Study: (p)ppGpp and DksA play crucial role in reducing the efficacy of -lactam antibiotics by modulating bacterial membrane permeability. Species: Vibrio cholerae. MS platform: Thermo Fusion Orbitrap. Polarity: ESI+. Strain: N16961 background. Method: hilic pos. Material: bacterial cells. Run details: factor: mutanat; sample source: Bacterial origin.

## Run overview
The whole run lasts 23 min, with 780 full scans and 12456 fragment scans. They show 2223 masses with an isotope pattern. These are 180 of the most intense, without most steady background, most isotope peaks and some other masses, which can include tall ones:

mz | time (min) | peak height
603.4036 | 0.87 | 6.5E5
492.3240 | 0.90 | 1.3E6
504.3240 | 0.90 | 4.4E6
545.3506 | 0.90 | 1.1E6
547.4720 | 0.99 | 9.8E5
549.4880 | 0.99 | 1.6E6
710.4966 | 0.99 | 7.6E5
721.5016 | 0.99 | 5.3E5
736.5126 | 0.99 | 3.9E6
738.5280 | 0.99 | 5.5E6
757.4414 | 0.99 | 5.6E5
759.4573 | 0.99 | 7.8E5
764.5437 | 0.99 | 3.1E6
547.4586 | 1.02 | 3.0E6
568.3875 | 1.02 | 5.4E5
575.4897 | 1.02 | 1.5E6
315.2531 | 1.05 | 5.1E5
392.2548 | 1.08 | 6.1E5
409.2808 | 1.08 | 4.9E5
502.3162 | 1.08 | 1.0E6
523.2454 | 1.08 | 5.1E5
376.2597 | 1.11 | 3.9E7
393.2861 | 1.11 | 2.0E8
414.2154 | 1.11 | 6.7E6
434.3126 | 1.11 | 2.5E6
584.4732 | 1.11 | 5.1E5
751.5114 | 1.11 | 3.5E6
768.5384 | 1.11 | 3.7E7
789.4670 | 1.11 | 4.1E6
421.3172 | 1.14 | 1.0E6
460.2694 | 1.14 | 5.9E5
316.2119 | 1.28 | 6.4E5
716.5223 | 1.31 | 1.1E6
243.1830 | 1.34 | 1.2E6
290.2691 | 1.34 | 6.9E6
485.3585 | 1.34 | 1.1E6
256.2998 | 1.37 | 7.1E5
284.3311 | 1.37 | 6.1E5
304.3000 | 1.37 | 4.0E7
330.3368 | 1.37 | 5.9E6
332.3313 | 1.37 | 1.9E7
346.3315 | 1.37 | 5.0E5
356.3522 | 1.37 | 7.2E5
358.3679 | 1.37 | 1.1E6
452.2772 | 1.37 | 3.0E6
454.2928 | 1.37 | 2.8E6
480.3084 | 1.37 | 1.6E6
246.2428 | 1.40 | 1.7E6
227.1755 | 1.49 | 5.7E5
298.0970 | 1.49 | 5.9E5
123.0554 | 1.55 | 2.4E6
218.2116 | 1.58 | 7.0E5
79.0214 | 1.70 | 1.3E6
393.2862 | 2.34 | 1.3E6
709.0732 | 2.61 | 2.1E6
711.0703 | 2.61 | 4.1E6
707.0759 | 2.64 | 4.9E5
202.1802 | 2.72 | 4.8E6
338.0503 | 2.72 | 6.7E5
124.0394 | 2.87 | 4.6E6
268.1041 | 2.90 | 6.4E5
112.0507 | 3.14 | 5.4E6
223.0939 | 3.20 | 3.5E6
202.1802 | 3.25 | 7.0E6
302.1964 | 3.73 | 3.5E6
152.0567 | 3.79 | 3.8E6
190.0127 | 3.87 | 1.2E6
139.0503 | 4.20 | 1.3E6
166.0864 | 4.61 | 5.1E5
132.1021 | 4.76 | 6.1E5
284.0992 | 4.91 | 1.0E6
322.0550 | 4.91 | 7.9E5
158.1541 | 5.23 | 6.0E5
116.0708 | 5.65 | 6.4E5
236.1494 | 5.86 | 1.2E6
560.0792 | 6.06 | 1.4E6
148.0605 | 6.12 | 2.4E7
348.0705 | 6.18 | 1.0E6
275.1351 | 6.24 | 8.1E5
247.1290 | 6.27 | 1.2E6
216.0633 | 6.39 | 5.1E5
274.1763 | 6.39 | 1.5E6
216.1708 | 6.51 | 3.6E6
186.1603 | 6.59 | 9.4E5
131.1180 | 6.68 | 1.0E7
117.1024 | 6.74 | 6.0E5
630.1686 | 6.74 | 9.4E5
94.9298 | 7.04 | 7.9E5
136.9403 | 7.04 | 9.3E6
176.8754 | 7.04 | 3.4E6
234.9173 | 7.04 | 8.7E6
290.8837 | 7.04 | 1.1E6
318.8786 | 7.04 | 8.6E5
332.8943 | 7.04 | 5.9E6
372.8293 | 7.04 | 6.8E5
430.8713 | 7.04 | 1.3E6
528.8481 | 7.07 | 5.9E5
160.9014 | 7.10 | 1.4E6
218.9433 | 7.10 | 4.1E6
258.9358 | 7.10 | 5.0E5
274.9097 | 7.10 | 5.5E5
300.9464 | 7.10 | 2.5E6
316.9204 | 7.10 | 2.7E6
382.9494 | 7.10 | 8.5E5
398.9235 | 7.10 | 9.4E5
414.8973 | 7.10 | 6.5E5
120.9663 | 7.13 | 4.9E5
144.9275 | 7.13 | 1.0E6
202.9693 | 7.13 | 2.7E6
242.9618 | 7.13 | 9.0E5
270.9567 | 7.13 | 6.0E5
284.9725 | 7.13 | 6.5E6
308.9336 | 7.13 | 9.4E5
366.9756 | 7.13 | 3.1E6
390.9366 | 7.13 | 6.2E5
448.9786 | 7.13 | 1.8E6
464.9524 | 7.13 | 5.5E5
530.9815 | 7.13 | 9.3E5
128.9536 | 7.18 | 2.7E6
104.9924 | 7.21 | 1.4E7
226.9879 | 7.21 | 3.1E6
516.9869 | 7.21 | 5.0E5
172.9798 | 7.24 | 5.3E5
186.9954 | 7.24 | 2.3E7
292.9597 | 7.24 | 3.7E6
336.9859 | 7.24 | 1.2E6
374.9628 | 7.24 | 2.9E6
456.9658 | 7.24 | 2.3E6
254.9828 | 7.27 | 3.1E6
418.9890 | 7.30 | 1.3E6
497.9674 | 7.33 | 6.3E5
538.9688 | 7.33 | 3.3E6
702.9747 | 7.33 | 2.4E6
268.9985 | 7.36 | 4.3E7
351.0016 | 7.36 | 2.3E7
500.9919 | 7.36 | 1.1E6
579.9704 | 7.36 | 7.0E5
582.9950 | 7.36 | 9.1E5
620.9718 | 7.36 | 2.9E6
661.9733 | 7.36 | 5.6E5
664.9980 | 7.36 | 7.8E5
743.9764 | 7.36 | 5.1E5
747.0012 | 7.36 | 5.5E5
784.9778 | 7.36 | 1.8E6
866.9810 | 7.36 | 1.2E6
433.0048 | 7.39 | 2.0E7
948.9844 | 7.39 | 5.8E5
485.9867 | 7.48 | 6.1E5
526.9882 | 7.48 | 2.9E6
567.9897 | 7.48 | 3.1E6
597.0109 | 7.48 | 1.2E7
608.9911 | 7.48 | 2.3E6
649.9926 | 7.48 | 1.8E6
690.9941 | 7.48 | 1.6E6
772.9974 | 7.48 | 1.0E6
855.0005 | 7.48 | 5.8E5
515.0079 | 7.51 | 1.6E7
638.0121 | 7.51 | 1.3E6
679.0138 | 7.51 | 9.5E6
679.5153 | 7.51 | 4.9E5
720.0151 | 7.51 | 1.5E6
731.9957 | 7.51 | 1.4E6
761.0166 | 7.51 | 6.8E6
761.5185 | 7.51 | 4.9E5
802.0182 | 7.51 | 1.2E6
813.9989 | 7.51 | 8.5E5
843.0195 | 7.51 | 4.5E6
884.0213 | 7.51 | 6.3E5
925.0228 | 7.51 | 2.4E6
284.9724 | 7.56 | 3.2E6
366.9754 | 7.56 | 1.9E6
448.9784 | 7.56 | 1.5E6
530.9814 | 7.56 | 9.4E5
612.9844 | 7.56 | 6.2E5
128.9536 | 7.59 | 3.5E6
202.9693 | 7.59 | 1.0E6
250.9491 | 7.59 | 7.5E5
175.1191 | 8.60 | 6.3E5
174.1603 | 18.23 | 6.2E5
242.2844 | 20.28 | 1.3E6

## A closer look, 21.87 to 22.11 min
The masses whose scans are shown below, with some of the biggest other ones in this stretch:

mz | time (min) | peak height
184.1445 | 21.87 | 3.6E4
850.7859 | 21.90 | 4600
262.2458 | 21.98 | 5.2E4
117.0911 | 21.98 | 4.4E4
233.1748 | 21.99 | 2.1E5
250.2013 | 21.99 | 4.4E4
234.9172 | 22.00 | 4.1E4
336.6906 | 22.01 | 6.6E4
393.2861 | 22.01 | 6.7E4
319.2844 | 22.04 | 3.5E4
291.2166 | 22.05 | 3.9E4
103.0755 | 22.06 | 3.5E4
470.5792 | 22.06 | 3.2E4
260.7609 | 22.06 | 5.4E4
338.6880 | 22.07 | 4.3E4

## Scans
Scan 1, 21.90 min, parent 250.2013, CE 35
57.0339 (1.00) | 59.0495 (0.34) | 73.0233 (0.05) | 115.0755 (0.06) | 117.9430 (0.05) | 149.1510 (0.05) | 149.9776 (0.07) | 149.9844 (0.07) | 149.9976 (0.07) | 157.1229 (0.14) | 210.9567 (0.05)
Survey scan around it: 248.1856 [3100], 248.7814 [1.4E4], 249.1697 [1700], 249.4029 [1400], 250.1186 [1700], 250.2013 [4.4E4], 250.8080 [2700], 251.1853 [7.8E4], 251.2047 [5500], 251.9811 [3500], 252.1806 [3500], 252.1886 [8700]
Ion formula probably C12H28NO4+. Estimated probability 0.67.
Ranked candidates for C12H24O4 [M+NH4]+:
  C=CCOCC(C)OCC(C)OCC(C)O: 0.31
  2-[2-(2-prop-2-enoxypropoxy)propoxy]propan-1-ol, C=CCOC(C)COC(C)COC(C)CO: 0.05
  none of these: 0.64
Peak assignments:
  157.1229 C9H17O2+
  115.0755 C6H11O2+
  59.0495 C3H7O+
  57.0339 C3H5O+

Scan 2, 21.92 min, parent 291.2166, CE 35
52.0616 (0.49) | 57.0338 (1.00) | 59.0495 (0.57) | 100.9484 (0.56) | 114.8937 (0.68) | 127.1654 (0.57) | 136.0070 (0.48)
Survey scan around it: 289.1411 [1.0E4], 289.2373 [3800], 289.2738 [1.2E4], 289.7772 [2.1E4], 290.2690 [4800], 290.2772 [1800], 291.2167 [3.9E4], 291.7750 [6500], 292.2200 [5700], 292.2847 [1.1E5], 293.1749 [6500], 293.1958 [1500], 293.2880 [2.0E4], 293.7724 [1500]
Ion formula probably C15H31O5+. Some main peaks are unassigned, so the spectrum may be mixed.

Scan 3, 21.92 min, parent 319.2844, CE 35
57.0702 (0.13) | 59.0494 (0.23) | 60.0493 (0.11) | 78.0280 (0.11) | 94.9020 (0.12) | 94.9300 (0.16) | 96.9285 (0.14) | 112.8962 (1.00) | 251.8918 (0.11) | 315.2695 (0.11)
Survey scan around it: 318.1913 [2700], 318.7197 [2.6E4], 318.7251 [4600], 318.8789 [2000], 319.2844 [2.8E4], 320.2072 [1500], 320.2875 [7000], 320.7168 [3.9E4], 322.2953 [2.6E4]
Unassigned. The spectrum may be mixed.

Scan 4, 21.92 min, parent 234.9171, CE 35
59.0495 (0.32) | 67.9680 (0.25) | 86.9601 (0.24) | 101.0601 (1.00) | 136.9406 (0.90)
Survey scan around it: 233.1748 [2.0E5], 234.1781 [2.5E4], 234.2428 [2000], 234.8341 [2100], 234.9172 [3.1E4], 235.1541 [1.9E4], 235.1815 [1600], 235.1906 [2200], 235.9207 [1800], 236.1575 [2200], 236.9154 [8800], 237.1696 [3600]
Mass differences fit H3PO4 to 136.9406. The spectrum may be mixed.

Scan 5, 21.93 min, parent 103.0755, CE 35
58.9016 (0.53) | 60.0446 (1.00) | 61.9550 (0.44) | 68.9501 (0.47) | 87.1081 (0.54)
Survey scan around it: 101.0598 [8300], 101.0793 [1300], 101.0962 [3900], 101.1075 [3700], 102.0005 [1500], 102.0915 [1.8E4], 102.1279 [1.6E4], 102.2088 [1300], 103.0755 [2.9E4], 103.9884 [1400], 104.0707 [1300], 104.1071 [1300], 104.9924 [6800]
The ion is C5H11O2+. Possibly formed in the source. Some main peaks are unassigned, so the spectrum may be mixed.

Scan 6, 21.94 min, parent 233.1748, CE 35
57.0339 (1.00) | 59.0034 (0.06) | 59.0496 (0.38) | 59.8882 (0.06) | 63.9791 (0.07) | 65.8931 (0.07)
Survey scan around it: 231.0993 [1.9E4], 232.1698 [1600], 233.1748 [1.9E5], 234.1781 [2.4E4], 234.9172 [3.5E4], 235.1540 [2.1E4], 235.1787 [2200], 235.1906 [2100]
Ion formula probably C12H25O4+. Estimated probability 0.89.
Ranked candidates:
  Tetrapropylene glycol, CC(O)COC(C)COC(C)COC(C)CO as [M+H-H2O]+: 0.05
  3-[3-(3-prop-2-enoxypropoxy)propoxy]propan-1-ol, C=CCOCCCOCCCOCCCO as [M+H]+: 0.04
  CC=COC(C)COCC(C)OCC(C)O as [M+H]+ (in silico): 0.04
  none of these: 0.87
Peak assignments:
  59.0496 C3H7O+
  57.0339 C3H5O+

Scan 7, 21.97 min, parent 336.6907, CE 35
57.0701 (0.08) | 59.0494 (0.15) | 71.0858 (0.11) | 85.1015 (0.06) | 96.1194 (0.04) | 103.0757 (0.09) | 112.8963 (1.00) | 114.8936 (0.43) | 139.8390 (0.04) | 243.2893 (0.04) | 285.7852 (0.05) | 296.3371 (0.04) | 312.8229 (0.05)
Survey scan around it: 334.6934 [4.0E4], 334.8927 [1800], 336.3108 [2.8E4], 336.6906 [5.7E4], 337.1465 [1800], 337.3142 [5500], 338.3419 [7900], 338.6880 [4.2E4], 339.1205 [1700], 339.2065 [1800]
Likely inorganic or metal-containing ion. Estimated probability 0.80.

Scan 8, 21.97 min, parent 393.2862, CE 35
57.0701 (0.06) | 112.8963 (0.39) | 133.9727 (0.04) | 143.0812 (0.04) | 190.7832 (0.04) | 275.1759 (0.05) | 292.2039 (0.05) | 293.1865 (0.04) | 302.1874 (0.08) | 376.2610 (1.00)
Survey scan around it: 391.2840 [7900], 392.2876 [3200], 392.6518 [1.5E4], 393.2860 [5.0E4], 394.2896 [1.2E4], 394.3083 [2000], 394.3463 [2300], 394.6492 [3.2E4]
Tentatively CC(C)(C)C(=O)Nc1cc(NC(=O)C(C)(C)C)cc(NC(=O)C(C)(C)C)c1 or a related isomer (C21H33N3O3, [M+NH4]+). Estimated probability 0.51. Class: Benzene and substituted derivatives.
Ranked candidates for C21H33N3O3 [M+NH4]+:
  CC(C)(C)C(=O)Nc1cc(NC(=O)C(C)(C)C)cc(NC(=O)C(C)(C)C)c1: 0.43
  none of these: 0.57
Peak assignments:
  376.2610 C21H34N3O3+ (loss of NH3)
  293.1865 C16H25N2O3+
  292.2039 C16H26N3O2+
  275.1759 C16H23N2O2+
  143.0812 C6H11N2O2+
  57.0701 C4H9+

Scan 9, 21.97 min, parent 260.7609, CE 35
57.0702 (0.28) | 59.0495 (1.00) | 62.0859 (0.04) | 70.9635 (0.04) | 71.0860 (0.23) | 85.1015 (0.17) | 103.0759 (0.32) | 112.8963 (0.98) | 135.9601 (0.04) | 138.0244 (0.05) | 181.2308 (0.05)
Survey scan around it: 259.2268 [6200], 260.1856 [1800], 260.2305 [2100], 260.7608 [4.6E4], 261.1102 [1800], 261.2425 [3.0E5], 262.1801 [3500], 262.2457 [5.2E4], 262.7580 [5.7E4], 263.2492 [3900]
No annotation. The spectrum may be mixed.

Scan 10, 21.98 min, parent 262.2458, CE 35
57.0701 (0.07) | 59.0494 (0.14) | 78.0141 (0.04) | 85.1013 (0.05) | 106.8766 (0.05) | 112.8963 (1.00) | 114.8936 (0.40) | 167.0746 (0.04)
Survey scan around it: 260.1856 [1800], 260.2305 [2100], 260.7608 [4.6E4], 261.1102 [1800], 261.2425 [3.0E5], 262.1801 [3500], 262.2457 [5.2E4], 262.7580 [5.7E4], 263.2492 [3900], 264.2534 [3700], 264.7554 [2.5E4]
The ion is C15H33O3+. What was isolated is the M+1 isotope of that ion. The spectrum may be mixed.

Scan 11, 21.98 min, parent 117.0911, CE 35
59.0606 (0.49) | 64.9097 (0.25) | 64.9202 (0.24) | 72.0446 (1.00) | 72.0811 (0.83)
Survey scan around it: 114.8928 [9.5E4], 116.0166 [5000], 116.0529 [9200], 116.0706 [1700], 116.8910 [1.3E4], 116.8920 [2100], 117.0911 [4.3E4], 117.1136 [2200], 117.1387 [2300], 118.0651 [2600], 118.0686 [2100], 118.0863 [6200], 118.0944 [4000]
C6H13O2+; most likely C6H12O2 as [M+H]+. No structure assigned. Some main peaks are unassigned, so the spectrum may be mixed.

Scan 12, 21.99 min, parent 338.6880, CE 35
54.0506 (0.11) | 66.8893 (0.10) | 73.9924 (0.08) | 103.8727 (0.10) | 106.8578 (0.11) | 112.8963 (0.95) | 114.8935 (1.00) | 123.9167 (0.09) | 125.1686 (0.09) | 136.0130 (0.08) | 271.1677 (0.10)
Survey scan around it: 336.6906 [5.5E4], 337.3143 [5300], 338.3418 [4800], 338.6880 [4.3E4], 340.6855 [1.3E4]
Likely inorganic or metal-containing ion. Estimated probability 0.65.

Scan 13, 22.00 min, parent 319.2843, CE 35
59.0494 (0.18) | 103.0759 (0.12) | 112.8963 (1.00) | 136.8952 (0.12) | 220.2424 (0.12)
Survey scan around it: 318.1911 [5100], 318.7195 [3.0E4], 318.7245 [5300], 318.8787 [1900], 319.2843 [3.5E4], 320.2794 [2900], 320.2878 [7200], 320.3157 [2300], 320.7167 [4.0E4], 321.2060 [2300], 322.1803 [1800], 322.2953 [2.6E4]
No confident match or formula. The spectrum may be mixed.

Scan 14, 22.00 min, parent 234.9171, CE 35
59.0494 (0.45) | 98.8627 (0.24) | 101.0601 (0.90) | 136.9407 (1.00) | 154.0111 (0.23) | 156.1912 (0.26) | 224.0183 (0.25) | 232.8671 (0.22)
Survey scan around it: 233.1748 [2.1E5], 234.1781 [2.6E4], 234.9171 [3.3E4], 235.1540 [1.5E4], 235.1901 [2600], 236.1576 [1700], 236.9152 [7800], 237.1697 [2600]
Mass differences fit H3PO4 to 136.9407. The spectrum may be mixed.

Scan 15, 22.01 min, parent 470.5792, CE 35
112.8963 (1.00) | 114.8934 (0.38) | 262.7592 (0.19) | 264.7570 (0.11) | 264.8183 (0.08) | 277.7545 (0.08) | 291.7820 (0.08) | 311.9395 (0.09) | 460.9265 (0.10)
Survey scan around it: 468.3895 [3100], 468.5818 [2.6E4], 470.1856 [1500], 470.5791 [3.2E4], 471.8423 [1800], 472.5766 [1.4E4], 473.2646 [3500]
Likely inorganic or metal-containing ion. Estimated probability 0.80.

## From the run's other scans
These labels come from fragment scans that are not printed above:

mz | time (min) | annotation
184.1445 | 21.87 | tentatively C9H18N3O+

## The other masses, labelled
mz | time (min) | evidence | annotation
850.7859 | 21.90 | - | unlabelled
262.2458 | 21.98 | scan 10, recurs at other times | perhaps an isotope peak of C15H33O3+ (perhaps background, or a peak's tail)
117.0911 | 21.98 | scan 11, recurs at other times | probably C6H12O2 [M+H]+ (the spectrum may be mixed) (perhaps background, or a peak's tail)
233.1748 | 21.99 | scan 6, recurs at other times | tentatively C12H25O4+ (perhaps background, or a peak's tail)
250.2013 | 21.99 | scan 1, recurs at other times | tentatively C12H28NO4+ (perhaps background, or a peak's tail)
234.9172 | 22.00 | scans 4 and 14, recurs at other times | unlabelled (perhaps background, or a peak's tail)
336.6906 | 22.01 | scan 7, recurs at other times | probably an inorganic or metal-containing ion (perhaps background, or a peak's tail)
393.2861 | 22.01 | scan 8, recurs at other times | tentatively CC(C)(C)C(=O)Nc1cc(NC(=O)C(C)(C)C)cc(NC(=O)C(C)(C)C)c1 or an isomer, C21H33N3O3 [M+NH4]+, usually a lab contaminant (perhaps background, or a peak's tail)
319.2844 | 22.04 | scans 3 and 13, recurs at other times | unlabelled (perhaps background, or a peak's tail)
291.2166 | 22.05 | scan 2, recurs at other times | tentatively C15H31O5+ (the spectrum may be mixed) (perhaps background, or a peak's tail)
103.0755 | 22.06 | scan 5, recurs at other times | probably C5H11O2+ (the spectrum may be mixed) (perhaps background, or a peak's tail)
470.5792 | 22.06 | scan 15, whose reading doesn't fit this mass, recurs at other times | unlabelled (perhaps background, or a peak's tail)
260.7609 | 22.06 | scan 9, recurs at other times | unlabelled (perhaps background, or a peak's tail)
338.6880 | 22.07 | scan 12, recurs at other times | probably an inorganic or metal-containing ion (perhaps background, or a peak's tail)